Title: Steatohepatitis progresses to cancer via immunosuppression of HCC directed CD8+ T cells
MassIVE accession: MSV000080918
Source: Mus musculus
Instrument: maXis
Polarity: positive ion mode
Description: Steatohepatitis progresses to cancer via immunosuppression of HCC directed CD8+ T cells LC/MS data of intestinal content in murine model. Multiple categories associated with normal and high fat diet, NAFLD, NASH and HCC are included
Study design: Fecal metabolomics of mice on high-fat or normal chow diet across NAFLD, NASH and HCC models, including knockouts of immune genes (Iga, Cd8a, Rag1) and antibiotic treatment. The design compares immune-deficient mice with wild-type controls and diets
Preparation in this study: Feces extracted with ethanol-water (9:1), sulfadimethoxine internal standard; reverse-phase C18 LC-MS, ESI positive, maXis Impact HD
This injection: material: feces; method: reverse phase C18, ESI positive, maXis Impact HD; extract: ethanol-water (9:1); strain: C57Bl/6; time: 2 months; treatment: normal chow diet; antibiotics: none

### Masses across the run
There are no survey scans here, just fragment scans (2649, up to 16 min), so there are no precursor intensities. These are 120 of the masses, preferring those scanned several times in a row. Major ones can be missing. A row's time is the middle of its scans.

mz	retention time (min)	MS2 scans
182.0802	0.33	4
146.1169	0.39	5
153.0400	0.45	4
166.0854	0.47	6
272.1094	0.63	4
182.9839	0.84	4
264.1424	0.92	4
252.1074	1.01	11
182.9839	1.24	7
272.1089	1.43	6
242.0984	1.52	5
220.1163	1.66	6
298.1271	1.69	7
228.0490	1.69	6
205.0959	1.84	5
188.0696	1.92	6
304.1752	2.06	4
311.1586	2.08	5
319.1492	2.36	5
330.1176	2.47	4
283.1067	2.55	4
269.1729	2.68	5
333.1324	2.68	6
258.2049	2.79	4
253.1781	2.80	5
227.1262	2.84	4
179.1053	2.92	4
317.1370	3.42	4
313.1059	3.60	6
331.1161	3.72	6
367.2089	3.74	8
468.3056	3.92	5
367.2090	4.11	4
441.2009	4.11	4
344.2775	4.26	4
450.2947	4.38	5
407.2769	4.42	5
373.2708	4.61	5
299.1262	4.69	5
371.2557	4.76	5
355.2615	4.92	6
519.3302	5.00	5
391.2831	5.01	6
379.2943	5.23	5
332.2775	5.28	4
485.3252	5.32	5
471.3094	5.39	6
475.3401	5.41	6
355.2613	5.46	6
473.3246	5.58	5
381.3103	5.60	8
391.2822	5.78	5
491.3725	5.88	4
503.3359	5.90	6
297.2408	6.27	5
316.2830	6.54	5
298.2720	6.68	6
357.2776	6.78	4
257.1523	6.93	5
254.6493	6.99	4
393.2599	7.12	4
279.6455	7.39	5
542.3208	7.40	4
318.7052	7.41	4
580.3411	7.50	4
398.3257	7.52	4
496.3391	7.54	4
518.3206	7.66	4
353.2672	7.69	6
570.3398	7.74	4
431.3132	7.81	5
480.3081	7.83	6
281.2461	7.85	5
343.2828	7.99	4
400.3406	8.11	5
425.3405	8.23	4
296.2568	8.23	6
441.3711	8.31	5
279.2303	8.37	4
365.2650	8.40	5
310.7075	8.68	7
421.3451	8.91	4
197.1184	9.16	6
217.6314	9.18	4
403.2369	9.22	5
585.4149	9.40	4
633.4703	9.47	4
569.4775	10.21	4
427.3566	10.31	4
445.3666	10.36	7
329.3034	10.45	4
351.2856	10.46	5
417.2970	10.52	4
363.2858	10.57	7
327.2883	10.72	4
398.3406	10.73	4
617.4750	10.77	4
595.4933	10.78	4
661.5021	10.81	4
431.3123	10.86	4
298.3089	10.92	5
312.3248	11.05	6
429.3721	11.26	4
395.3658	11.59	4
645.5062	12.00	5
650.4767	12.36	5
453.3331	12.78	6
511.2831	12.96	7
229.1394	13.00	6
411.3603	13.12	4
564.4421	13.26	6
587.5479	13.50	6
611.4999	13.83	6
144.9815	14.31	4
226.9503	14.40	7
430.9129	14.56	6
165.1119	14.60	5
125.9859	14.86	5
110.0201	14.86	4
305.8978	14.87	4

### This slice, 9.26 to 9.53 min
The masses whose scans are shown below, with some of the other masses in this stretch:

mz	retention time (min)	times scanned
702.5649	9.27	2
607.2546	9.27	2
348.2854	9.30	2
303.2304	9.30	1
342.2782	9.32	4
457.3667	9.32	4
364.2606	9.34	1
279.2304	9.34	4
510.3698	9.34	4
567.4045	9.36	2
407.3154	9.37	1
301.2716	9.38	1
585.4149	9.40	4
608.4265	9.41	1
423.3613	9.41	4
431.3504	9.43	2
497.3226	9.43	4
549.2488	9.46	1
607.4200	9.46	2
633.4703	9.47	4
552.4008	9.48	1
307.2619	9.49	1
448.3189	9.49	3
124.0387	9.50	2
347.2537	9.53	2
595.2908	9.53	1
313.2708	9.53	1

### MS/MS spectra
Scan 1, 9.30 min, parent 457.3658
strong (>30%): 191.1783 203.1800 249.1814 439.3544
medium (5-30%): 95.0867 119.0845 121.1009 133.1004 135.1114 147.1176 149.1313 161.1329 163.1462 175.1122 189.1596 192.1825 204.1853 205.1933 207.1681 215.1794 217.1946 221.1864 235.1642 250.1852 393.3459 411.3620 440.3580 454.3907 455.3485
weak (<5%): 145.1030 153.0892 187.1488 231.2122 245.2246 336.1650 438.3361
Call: Tentatively Oleanolic acid, CC1(C)CCC2(C(=O)O)CCC3(C)C(=CCC4C5(C)CCC(O)C(C)(C)C5CCC43C)C2C1 or a related isomer (C30H48O3, [M+H]+). (p = 0.66). Likely class: Prenol lipids.
Candidates for C30H48O3 [M+H]+, with the chance of each: Oleanolic acid, CC1(C)CCC2(C(=O)O)CCC3(C)C(=CCC4C5(C)CCC(O)C(C)(C)C5CCC43C)C2C1 0.20; Ursolic acid, CC1CCC2(C(=O)O)CCC3(C)C(=CCC4C5(C)CCC(O)C(C)(C)C5CCC43C)C2C1C 0.12; Katonic acid, CC1(C(=O)O)CCC2(C)CCC3(C)C(=CCC4C5(C)CCC(O)C(C)(C)C5CCC43C)C2C1 0.07; Ursolic acid (Malol), CC1CC(C(=O)O)C2CCC3(C)C(=CCC4C5(C)CCC(O)C(C)(C)C5CCC43C)C2C1C 0.05; Oleanolic Acid (Caryophyllin), CC1(C)CC(C(=O)O)C2CCC3(C)C(=CCC4C5(C)CCC(O)C(C)(C)C5CCC43C)C2C1 0.05; not listed 0.51
Peak assignments: 439.3544 = C30H47O2+ (H2O lost); 411.3620 = C29H47O+ (CH2O2 lost); 393.3459 = C29H45+ (CH2O2 + H2O lost); 249.1814 = C16H25O2+; 245.2246 = C18H29+; 217.1946 = C16H25+; 215.1794 = C16H23+; 205.1933 = C15H25+; 203.1800 = C15H23+; 191.1783 = C14H23+; 187.1488 = C14H19+; 175.1122 = C12H15O+; 163.1462 = C12H19+; 161.1329 = C12H17+; 153.0892 = C9H13O2+; 149.1313 = C11H17+; 147.1176 = C11H15+; 133.1004 = C10H13+; 121.1009 = C9H13+; 119.0845 = C9H11+

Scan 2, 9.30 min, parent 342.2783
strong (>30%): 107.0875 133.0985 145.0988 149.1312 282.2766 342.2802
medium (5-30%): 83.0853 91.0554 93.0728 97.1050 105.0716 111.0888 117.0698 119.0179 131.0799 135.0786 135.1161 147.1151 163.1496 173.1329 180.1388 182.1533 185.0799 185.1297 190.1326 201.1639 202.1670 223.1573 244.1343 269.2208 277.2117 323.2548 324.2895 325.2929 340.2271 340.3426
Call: Best ion formula, uncertain: C23H36NO+. This scan alone may not settle the call.

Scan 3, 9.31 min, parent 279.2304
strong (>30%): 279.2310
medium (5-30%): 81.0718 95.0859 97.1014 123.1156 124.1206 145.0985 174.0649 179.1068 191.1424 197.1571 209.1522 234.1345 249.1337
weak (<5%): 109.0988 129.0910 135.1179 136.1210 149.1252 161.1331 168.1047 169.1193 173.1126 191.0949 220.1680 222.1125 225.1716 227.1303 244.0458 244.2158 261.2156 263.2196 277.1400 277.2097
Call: Composition C18H31O2+; not identified further.

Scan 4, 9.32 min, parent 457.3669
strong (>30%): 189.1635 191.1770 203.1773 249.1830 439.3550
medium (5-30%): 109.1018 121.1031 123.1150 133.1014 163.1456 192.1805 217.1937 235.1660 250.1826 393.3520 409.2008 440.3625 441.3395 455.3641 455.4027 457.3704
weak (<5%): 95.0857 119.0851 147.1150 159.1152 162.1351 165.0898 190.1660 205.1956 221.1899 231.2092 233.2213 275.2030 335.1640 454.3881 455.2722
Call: Tentatively Oleanolic acid, CC1(C)CCC2(C(=O)O)CCC3(C)C(=CCC4C5(C)CCC(O)C(C)(C)C5CCC43C)C2C1 or a related isomer (C30H48O3, [M+H]+). (p = 0.65). Likely class: Prenol lipids.
Candidates for C30H48O3 [M+H]+, with the chance of each: Oleanolic acid, CC1(C)CCC2(C(=O)O)CCC3(C)C(=CCC4C5(C)CCC(O)C(C)(C)C5CCC43C)C2C1 0.20; Ursolic acid, CC1CCC2(C(=O)O)CCC3(C)C(=CCC4C5(C)CCC(O)C(C)(C)C5CCC43C)C2C1C 0.12; Katonic acid, CC1(C(=O)O)CCC2(C)CCC3(C)C(=CCC4C5(C)CCC(O)C(C)(C)C5CCC43C)C2C1 0.07; Ursolic acid (Malol), CC1CC(C(=O)O)C2CCC3(C)C(=CCC4C5(C)CCC(O)C(C)(C)C5CCC43C)C2C1C 0.05; Oleanolic Acid (Caryophyllin), CC1(C)CC(C(=O)O)C2CCC3(C)C(=CCC4C5(C)CCC(O)C(C)(C)C5CCC43C)C2C1 0.05; not listed 0.51
Peak assignments: 457.3704 = C30H49O3+ (precursor); 439.3550 = C30H47O2+ (H2O lost); 393.3520 = C29H45+ (CH2O2 + H2O lost); 249.1830 = C16H25O2+; 235.1660 = C15H23O2+; 231.2092 = C17H27+; 221.1899 = C15H25O+; 217.1937 = C16H25+; 205.1956 = C15H25+; 203.1773 = C15H23+; 191.1770 = C14H23+; 189.1635 = C14H21+; 165.0898 = C10H13O2+; 159.1152 = C12H15+; 133.1014 = C10H13+; 123.1150 = C9H15+; 119.0851 = C9H11+; 109.1018 = C8H13+; 95.0857 = C7H11+

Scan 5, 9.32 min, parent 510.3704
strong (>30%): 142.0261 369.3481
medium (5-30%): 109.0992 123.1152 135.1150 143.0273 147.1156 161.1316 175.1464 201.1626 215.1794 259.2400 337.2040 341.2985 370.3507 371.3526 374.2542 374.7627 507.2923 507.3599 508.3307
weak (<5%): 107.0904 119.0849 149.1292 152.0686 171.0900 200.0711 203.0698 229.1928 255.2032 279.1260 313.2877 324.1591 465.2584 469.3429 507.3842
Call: [M+H]+ of C29H52NO4P; probably CC(C)CCCC(C)C1CCC2C3CC=C4CC(OP(=O)(O)OCCN)CCC4(C)C3CCC12C or a near isomer. (p = 0.73).
Candidates for C29H52NO4P [M+H]+, with the chance of each: CC(C)CCCC(C)C1CCC2C3CC=C4CC(OP(=O)(O)OCCN)CCC4(C)C3CCC12C 0.34; not listed 0.66
Peak assignments: 469.3429 = C27H50O4P+ (C2H3N lost); 369.3481 = C27H45+ (C2H8NO4P lost); 259.2400 = C19H31+; 215.1794 = C16H23+; 201.1626 = C15H21+; 175.1464 = C13H19+; 161.1316 = C12H17+; 147.1156 = C11H15+; 142.0261 = C2H9NO4P+; 135.1150 = C10H15+; 123.1152 = C9H15+; 119.0849 = C9H11+; 109.0992 = C8H13+

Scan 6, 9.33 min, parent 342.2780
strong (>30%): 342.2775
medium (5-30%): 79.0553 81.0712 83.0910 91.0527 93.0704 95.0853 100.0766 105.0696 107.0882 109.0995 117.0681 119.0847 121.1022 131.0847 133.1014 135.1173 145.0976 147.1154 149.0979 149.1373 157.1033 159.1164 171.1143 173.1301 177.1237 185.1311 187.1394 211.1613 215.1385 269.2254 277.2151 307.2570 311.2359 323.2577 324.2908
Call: Best ion formula, uncertain: C23H36NO+. (p = 0.83).
Candidates, with the chance of each: CC1(N=C2CCC3C4CC=C5CC(O)CCC5(C)C4CCC23C)CC1 as [M+H]+ 0.09; CC(=O)C1C(N(C)C)CC2C3CC=C4CC(O)CCC4(C)C3CCC21C as [M+H-H2O]+ 0.07; not listed 0.84
Peak assignments: 342.2775 = C23H36NO+ (precursor); 311.2359 = C22H31O+ (CH5N lost); 269.2254 = C20H29+ (C3H7NO lost); 185.1311 = C14H17+ (C9H19NO lost); 173.1301 = C13H17+ (C10H19NO lost); 171.1143 = C13H15+ (C10H21NO lost); 159.1164 = C12H15+ (C11H21NO lost); 147.1154 = C11H15+ (C12H21NO lost); 135.1173 = C10H15+; 133.1014 = C10H13+; 131.0847 = C10H11+; 119.0847 = C9H11+; 117.0681 = C9H9+; 109.0995 = C8H13+; 105.0696 = C8H9+; 100.0766 = C5H10NO+; 95.0853 = C7H11+; 93.0704 = C7H9+; 91.0527 = C7H7+; 79.0553 = C6H7+

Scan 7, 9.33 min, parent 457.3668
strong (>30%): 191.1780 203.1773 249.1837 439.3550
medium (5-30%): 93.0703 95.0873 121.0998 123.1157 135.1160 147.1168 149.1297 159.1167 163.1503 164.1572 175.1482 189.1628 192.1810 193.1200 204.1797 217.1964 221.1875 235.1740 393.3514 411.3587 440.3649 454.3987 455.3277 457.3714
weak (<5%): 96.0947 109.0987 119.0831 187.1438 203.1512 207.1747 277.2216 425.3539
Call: Tentatively Oleanolic acid, CC1(C)CCC2(C(=O)O)CCC3(C)C(=CCC4C5(C)CCC(O)C(C)(C)C5CCC43C)C2C1 or a related isomer (C30H48O3, [M+H]+). (p = 0.66).
Candidates for C30H48O3 [M+H]+, with the chance of each: Oleanolic acid, CC1(C)CCC2(C(=O)O)CCC3(C)C(=CCC4C5(C)CCC(O)C(C)(C)C5CCC43C)C2C1 0.20; Ursolic acid, CC1CCC2(C(=O)O)CCC3(C)C(=CCC4C5(C)CCC(O)C(C)(C)C5CCC43C)C2C1C 0.12; Katonic acid, CC1(C(=O)O)CCC2(C)CCC3(C)C(=CCC4C5(C)CCC(O)C(C)(C)C5CCC43C)C2C1 0.07; Ursolic acid (Malol), CC1CC(C(=O)O)C2CCC3(C)C(=CCC4C5(C)CCC(O)C(C)(C)C5CCC43C)C2C1C 0.05; Oleanolic Acid (Caryophyllin), CC1(C)CC(C(=O)O)C2CCC3(C)C(=CCC4C5(C)CCC(O)C(C)(C)C5CCC43C)C2C1 0.05; not listed 0.51
Peak assignments: 439.3550 = C30H47O2+ (H2O lost); 411.3587 = C29H47O+ (CH2O2 lost); 393.3514 = C29H45+ (CH2O2 + H2O lost); 249.1837 = C16H25O2+; 221.1875 = C15H25O+; 207.1747 = C14H23O+; 203.1773 = C15H23+; 193.1200 = C12H17O2+; 191.1780 = C14H23+; 189.1628 = C14H21+; 175.1482 = C13H19+; 159.1167 = C12H15+; 147.1168 = C11H15+; 135.1160 = C10H15+; 123.1157 = C9H15+; 121.0998 = C9H13+; 93.0703 = C7H9+

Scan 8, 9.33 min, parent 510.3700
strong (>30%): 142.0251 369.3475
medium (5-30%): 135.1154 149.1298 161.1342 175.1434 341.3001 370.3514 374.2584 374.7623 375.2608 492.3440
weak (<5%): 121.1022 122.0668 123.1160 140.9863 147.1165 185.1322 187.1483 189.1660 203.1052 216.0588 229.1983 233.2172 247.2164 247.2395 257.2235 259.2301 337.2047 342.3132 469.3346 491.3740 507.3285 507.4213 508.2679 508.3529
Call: [M+H]+ of C29H52NO4P; probably CC(C)CCCC(C)C1CCC2C3CC=C4CC(OP(=O)(O)OCCN)CCC4(C)C3CCC12C or a near isomer. (p = 0.73). Likely class: Steroids and steroid derivatives.
Candidates for C29H52NO4P [M+H]+, with the chance of each: CC(C)CCCC(C)C1CCC2C3CC=C4CC(OP(=O)(O)OCCN)CCC4(C)C3CCC12C 0.34; not listed 0.66
Peak assignments: 375.2608 = C20H40O4P+ (C9H13N lost); 369.3475 = C27H45+ (C2H8NO4P lost); 142.0251 = C2H9NO4P+; 135.1154 = C10H15+

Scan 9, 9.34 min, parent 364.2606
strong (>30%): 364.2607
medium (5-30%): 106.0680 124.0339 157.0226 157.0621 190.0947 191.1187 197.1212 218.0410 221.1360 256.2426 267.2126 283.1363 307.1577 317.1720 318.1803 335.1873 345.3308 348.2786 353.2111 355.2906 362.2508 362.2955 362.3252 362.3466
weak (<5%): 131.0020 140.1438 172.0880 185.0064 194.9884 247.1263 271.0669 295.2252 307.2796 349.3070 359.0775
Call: Best ion formula, uncertain: C23H35NNaO+. Another ion of the same compound would help confirm this.

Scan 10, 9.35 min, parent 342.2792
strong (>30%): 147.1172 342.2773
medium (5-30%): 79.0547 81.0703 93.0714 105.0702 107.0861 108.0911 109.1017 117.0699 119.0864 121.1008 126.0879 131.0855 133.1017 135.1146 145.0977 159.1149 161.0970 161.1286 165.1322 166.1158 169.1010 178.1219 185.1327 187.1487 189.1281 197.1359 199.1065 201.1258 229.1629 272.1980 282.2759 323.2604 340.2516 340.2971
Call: Best ion formula, uncertain: C23H36NO+. This scan alone may not settle the call. (p = 0.82).
Candidates, with the chance of each: CC1(N=C2CCC3C4CC=C5CC(O)CCC5(C)C4CCC23C)CC1 as [M+H]+ 0.06; CC(=O)C1C(N(C)C)CC2C3CC=C4CC(O)CCC4(C)C3CCC21C as [M+H-H2O]+ 0.05; not listed 0.89
Peak assignments: 342.2773 = C23H36NO+ (precursor); 272.1980 = C18H26NO+ (C5H10 lost); 201.1258 = C14H17O+ (C9H19N lost); 189.1281 = C13H17O+ (C10H19N lost); 187.1487 = C14H19+ (C9H17NO lost); 185.1327 = C14H17+ (C9H19NO lost); 178.1219 = C11H16NO+ (C12H20 lost); 169.1010 = C13H13+ (C10H23NO lost); 159.1149 = C12H15+ (C11H21NO lost); 147.1172 = C11H15+ (C12H21NO lost); 135.1146 = C10H15+; 133.1017 = C10H13+; 131.0855 = C10H11+; 121.1008 = C9H13+; 119.0864 = C9H11+; 117.0699 = C9H9+; 109.1017 = C8H13+; 107.0861 = C8H11+; 105.0702 = C8H9+; 81.0703 = C6H9+; 79.0547 = C6H7+

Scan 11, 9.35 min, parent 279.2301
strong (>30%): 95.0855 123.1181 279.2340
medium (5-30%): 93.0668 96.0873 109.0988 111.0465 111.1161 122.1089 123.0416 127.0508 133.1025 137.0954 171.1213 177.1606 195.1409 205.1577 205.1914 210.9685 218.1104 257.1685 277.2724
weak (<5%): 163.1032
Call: Fragments with one fitting formula: 111.1161 C8H15+, 95.0855 C7H11+.

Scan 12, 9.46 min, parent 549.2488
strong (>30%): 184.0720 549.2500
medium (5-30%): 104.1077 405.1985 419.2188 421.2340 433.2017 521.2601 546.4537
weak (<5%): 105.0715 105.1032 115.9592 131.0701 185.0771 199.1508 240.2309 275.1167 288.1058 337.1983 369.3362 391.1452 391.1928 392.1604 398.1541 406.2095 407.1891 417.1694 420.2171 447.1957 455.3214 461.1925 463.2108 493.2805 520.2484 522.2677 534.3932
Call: Fragments with one fitting formula: 105.1032 C4H13N2O+, 104.1077 C5H14NO+. Possible markers: 104.1077 (choline).

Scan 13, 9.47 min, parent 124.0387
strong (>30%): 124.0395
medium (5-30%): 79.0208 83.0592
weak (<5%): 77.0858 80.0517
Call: Best ion formula, uncertain: C6H6NO2+.

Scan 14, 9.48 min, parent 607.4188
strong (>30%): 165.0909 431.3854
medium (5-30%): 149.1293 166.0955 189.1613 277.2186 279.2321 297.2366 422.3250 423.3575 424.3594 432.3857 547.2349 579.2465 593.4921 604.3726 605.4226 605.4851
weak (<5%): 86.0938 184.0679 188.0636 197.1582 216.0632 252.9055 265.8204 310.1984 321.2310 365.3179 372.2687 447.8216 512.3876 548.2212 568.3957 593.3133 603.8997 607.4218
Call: Best ion formula, uncertain: C35H59O8+. (p = 0.81).
Peak assignments: 607.4218 = C35H59O8+ (precursor); 431.3854 = C29H51O2+ (C6H8O6 lost); 423.3575 = C30H47O+ (C5H12O7 lost); 365.3179 = C27H41+; 279.2321 = C18H31O2+; 189.1613 = C14H21+; 165.0909 = C10H13O2+

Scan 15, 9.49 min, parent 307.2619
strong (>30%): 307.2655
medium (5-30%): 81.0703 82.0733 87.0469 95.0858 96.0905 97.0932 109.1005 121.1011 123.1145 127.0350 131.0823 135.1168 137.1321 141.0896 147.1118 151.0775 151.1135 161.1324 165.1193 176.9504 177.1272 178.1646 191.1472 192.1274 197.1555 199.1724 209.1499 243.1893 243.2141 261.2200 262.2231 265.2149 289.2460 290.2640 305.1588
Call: Neutral losses: C3H6 to 265.2149, C2H6O to 261.2200. Fragments with one fitting formula: 161.1324 C12H17+, 137.1321 C10H17+, 135.1168 C10H15+, 121.1011 C9H13+, 95.0858 C7H11+, 81.0703 C6H9+.

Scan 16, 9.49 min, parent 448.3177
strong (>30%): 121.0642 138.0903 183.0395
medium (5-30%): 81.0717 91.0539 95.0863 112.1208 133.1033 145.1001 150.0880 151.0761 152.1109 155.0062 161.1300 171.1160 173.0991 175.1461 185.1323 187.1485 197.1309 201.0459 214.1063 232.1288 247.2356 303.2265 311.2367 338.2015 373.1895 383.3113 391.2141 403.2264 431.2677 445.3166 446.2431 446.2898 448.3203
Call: Fragments with one fitting formula: 95.0863 C7H11+, 91.0539 C7H7+.

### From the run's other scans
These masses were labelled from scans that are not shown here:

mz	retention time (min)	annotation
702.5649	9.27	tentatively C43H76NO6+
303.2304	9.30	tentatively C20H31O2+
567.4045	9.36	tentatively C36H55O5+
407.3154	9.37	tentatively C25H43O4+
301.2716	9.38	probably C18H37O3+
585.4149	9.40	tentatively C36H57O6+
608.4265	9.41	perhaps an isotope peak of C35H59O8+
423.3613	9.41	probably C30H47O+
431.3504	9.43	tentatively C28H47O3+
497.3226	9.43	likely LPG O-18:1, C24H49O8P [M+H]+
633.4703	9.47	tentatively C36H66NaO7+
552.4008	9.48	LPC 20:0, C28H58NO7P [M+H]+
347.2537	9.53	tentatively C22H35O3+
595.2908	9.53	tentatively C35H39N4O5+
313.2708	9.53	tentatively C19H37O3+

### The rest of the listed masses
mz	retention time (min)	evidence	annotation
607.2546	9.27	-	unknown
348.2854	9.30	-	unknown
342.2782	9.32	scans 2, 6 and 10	tentatively C23H36NO+
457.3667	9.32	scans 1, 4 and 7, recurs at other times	tentatively Oleanolic acid or an isomer, C30H48O3 [M+H]+ (perhaps background, or a peak's tail)
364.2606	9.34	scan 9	tentatively C23H35NNaO+
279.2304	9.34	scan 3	probably C18H31O2+
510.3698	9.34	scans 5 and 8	likely CC(C)CCCC(C)C1CCC2C3CC=C4CC(OP(=O)(O)OCCN)CCC4(C)C3CCC12C or an isomer, C29H52NO4P [M+H]+
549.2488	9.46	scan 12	unknown
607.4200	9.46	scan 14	tentatively C35H59O8+
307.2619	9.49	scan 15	unknown
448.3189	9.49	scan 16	unknown
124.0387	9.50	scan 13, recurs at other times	tentatively C6H6NO2+ (perhaps background, or a peak's tail)